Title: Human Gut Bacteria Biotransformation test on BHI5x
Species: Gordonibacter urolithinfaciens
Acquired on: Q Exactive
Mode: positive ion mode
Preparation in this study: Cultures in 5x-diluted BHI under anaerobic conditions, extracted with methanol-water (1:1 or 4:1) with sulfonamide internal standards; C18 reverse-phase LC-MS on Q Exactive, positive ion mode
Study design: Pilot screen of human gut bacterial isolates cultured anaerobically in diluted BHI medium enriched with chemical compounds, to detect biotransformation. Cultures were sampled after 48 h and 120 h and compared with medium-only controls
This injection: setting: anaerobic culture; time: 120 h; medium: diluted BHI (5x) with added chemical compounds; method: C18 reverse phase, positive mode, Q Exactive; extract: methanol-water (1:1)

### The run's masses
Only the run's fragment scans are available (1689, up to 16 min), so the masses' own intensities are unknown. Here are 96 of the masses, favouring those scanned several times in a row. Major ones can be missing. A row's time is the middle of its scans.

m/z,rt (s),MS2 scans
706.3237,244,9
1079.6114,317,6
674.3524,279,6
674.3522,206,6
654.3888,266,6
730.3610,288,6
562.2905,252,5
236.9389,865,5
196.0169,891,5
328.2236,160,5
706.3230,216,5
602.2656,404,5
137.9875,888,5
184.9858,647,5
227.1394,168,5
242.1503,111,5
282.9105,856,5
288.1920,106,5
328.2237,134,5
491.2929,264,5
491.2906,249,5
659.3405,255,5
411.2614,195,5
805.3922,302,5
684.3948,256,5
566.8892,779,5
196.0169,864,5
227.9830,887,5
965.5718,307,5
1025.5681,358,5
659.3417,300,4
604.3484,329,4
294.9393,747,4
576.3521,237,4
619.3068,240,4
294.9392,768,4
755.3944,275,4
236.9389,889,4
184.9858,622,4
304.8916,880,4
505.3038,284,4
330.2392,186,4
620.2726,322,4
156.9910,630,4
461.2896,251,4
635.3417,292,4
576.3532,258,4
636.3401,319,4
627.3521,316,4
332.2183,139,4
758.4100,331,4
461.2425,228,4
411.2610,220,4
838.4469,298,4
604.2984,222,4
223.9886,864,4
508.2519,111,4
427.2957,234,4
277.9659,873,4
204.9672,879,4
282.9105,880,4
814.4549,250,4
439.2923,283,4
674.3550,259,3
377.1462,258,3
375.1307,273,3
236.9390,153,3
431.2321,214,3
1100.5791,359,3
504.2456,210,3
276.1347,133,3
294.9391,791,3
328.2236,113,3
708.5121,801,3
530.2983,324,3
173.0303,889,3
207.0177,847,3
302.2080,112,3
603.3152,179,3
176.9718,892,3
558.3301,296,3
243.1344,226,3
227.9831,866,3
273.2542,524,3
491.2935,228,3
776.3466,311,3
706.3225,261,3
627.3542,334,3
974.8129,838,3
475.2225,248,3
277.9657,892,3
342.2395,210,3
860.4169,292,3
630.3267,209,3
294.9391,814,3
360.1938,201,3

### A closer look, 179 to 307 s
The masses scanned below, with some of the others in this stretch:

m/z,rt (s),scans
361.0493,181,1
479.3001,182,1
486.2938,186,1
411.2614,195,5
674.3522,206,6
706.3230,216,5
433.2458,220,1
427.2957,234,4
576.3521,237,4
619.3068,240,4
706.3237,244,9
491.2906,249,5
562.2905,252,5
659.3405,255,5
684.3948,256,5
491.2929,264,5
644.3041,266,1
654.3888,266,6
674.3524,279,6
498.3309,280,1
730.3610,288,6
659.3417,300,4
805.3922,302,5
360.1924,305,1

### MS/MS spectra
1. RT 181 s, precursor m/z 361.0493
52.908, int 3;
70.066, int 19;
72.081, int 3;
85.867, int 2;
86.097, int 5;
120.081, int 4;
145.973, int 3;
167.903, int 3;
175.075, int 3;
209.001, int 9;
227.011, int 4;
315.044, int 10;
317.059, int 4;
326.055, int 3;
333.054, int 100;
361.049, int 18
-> Formula only (level 4): C16H12N2O6S, [M+H]+.
Peaks: 209.001 C8H5N2O3S+ (C8H8O3 lost); 315.044 C15H11N2O4S+ (CH2O2 lost); 333.054 C15H13N2O5S+ (CO lost); 361.049 precursor

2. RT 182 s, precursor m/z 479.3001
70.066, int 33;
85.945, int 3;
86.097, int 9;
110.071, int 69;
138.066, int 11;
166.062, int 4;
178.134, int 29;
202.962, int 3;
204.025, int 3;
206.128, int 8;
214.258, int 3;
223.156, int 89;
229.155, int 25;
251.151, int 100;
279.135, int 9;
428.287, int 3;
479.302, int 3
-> Ion C23H39N6O5+, likely [M+H]+ of C23H38N6O5; structure open. (p = 0.97). Class: Polypeptides.
Ranked candidates for C23H38N6O5 [M+H]+: CC(C)CC(NC(=O)C1CCCN1C(=O)C(CC(C)C)NC(=O)C(N)Cc1cnc[nH]1)C(=O)O (in silico) (8%); CCC(C)C(NC(=O)C1CCCN1C(=O)C(NC(=O)C(N)Cc1cnc[nH]1)C(C)CC)C(=O)O (in silico) (3%); CCC(C)C(NC(=O)C1CCCN1C(=O)C(CC(C)C)NC(=O)C(N)Cc1cnc[nH]1)C(=O)O (in silico) (3%); CCC(C)C(NC(=O)C(N)Cc1cnc[nH]1)C(=O)N1CCCC1C(=O)NC(CC(C)C)C(=O)O (in silico) (3%); not listed (83%)
Peaks: 70.066 C4H8N+; 86.097 C5H12N+; 110.071 C5H8N3+; 138.066 C6H8N3O+; 166.062 C7H8N3O2+; 178.134 C10H16N3+; 206.128 C11H16N3O+; 223.156 C11H19N4O+; 229.155 C11H21N2O3+; 251.151 C12H19N4O2+; 479.302 precursor

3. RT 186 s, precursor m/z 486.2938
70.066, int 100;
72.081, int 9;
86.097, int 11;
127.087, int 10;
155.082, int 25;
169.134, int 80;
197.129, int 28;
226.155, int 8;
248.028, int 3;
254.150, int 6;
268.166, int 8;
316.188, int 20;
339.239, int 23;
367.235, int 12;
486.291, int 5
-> Ion C22H40N5O7+, likely [M+H]+ of C22H39N5O7; structure open. (p = 0.97). Class: Polypeptides.
Peaks: 70.066 C4H8N+; 72.081 C4H10N+; 86.097 C5H12N+; 127.087 C6H11N2O+; 155.082 C7H11N2O2+; 169.134 C9H17N2O+; 197.129 C10H17N2O2+; 226.155 C11H20N3O2+; 254.150 C12H20N3O3+; 268.166 C13H22N3O3+; 316.188 C14H26N3O5+ (C8H14N2O2 lost); 367.235 C18H31N4O4+ (C4H9NO3 lost); 486.291 precursor

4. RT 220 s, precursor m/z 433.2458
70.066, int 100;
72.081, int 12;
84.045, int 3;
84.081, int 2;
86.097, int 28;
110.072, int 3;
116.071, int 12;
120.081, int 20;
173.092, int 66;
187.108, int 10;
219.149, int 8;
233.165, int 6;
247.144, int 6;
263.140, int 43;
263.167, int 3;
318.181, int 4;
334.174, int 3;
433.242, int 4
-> Ion C22H33N4O5+, likely [M+H]+ of C22H32N4O5; structure open. (p = 0.97).
Peaks: 70.066 C4H8N+; 72.081 C4H10N+; 86.097 C5H12N+; 116.071 C5H10NO2+; 120.081 C8H10N+; 173.092 C7H13N2O3+; 187.108 C8H15N2O3+; 219.149 C13H19N2O+; 233.165 C14H21N2O+; 247.144 C14H19N2O2+ (C8H14N2O3 lost); 263.140 C14H19N2O3+ (C8H14N2O2 lost); 318.181 C17H24N3O3+ (C5H9NO2 lost); 433.242 precursor

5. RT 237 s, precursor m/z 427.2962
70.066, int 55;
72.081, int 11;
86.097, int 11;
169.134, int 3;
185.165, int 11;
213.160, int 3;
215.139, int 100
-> Best formula C26H38N2O3 as [M+H]+; not identified further.
Peaks: 70.066 C4H8N+; 72.081 C4H10N+; 86.097 C5H12N+; 185.165 C10H21N2O+; 215.139 C10H19N2O3+

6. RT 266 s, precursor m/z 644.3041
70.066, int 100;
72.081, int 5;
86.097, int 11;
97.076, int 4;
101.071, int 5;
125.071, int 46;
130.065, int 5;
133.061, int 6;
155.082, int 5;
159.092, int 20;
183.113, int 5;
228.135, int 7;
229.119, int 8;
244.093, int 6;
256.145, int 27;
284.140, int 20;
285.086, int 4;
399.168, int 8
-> Ion C30H42N7O9+, likely [M+H]+ of C30H41N7O9; structure open. (p = 0.91).
Ranked candidates for C30H41N7O9 [M+H]+: CC(C)C(NC(=O)C(CCC(N)=O)NC(=O)C(CC(=O)O)NC(=O)C(Cc1c[nH]c2ccccc12)NC(=O)C1CCCN1)C(=O)O (in silico) (19%); not listed (81%)
Peaks: 70.066 C4H8N+; 72.081 C4H10N+; 86.097 C5H12N+; 101.071 C4H9N2O+; 125.071 C6H9N2O+; 130.065 C9H8N+; 133.061 C4H9N2O3+; 155.082 C7H11N2O2+; 159.092 C10H11N2+; 183.113 C9H15N2O2+; 228.135 C10H18N3O3+; 229.119 C10H17N2O4+; 244.093 C9H14N3O5+; 256.145 C15H18N3O+; 284.140 C16H18N3O2+

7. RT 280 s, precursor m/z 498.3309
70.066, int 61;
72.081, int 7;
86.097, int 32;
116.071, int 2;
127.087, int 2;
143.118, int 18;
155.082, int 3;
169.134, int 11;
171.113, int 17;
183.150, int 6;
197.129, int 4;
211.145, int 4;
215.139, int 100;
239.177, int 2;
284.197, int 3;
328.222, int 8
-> Ion C24H44N5O6+, likely [M+H]+ of C24H43N5O6; structure open. (p = 0.97).
Peaks: 70.066 C4H8N+; 72.081 C4H10N+; 86.097 C5H12N+; 143.118 C7H15N2O+; 169.134 C9H17N2O+; 171.113 C8H15N2O2+; 183.150 C10H19N2O+; 215.139 C10H19N2O3+; 328.222 C16H30N3O4+ (C8H14N2O2 lost)

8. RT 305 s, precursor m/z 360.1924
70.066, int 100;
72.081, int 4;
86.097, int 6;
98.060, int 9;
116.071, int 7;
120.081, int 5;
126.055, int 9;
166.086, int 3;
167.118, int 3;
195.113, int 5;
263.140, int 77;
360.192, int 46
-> Composition C19H26N3O4+; not identified further. (p = 1.00). Class: Polypeptides. Possibly formed in the source.
Peaks: 70.066 C4H8N+; 86.097 C5H12N+; 98.060 C5H8NO+; 116.071 C5H10NO2+; 120.081 C8H10N+; 126.055 C6H8NO2+; 195.113 C10H15N2O2+ (C9H11NO2 lost); 263.140 C14H19N2O3+ (C5H7NO lost); 360.192 precursor

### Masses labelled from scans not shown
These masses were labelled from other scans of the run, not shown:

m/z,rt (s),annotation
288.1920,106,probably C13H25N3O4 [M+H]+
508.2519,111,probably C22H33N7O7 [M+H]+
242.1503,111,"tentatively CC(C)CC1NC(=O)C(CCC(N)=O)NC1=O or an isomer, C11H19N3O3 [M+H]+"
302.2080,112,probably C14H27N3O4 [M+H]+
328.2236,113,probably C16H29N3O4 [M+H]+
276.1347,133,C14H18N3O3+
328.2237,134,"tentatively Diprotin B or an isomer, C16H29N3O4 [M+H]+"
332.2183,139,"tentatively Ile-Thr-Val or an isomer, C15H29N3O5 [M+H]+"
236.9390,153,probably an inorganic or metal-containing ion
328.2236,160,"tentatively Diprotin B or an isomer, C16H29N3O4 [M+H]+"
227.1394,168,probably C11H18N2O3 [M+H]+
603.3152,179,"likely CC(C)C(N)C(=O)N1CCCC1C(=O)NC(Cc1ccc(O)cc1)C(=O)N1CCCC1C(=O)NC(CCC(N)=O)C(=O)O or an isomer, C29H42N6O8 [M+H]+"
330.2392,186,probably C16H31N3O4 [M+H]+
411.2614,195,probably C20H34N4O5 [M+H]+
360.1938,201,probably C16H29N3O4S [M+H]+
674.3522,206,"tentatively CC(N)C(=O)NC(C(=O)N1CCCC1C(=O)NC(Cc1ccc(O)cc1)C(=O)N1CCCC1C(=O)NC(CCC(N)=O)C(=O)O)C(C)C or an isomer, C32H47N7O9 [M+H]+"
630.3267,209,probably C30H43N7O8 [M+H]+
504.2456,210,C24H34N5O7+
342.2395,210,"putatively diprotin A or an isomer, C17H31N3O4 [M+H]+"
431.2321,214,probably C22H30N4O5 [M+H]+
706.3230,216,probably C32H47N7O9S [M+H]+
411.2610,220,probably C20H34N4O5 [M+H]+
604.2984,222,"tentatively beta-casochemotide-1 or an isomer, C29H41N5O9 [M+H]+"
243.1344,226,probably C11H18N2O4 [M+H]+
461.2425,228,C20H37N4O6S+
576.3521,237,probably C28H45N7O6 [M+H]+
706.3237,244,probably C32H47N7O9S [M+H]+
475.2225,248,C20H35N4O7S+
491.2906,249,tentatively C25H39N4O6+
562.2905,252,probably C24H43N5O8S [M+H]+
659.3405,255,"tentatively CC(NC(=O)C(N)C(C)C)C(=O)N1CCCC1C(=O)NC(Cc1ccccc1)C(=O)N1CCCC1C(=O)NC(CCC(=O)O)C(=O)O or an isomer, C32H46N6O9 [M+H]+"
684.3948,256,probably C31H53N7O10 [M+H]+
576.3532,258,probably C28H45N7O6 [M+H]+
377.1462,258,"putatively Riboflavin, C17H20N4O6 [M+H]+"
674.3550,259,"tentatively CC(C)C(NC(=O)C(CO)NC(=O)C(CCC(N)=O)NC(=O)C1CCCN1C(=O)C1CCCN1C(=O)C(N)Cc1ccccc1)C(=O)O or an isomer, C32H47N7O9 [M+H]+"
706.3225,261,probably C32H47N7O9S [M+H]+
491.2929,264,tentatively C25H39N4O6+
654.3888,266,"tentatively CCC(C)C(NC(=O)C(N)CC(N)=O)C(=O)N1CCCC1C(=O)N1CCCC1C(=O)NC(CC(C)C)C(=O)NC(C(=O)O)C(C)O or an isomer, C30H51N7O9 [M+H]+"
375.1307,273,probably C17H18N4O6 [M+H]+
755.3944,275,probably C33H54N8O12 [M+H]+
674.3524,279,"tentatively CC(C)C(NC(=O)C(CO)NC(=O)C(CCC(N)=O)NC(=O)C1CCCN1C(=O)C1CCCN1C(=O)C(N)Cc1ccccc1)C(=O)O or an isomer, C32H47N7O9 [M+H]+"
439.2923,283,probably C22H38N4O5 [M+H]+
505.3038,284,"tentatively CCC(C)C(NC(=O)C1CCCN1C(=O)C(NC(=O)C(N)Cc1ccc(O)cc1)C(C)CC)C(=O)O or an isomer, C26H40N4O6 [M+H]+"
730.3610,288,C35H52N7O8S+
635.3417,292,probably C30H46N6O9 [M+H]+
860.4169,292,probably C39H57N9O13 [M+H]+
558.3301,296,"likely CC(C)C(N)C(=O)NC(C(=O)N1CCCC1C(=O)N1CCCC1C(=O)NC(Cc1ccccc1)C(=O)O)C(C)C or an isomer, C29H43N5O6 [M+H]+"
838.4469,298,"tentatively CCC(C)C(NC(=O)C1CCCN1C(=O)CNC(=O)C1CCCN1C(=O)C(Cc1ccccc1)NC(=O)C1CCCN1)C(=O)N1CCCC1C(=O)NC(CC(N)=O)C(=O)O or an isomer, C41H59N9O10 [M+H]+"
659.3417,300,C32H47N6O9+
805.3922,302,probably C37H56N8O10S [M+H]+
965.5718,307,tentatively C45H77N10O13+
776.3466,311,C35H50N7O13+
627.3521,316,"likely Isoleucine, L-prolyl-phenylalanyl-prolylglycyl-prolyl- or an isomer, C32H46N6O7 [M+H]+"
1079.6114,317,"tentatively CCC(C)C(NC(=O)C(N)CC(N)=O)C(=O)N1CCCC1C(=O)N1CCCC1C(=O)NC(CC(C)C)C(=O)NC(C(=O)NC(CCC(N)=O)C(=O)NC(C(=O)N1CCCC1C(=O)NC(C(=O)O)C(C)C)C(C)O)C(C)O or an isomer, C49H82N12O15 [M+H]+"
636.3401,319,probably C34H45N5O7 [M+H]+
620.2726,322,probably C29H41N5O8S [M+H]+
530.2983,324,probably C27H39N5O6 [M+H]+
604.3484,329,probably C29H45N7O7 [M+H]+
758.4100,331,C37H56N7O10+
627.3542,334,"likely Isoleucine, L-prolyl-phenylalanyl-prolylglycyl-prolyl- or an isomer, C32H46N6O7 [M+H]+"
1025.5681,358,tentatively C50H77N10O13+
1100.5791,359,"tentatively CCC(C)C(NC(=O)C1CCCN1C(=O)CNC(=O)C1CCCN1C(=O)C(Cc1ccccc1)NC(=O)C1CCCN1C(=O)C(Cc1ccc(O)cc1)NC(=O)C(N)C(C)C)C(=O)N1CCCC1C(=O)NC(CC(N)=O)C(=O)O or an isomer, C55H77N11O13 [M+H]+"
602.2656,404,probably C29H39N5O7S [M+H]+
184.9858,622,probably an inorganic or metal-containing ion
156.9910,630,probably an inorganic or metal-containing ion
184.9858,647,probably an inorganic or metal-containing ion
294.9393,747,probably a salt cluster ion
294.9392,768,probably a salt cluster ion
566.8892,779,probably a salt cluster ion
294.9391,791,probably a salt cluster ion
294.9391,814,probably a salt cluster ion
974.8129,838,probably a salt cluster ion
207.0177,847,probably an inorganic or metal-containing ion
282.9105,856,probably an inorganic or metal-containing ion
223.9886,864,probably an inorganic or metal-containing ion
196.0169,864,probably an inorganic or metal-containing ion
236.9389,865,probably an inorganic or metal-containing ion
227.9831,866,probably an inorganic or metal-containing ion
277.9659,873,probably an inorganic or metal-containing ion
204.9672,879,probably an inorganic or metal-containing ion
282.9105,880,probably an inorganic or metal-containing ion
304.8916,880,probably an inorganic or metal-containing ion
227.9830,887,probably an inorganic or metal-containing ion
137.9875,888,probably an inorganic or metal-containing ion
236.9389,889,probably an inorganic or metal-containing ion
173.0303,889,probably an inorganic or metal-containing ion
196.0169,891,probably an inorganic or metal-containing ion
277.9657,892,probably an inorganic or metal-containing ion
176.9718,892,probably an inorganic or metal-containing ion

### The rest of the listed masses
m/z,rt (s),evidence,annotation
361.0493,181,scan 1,probably C16H12N2O6S [M+H]+
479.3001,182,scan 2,probably C23H38N6O5 [M+H]+
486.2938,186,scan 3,probably C22H39N5O7 [M+H]+
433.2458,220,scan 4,probably C22H32N4O5 [M+H]+
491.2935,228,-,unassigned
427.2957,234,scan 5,probably C26H38N2O3 [M+H]+
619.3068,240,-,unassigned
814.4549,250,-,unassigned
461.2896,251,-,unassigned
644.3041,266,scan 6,probably C30H41N7O9 [M+H]+
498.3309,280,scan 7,probably C24H43N5O6 [M+H]+
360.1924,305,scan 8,C19H26N3O4+
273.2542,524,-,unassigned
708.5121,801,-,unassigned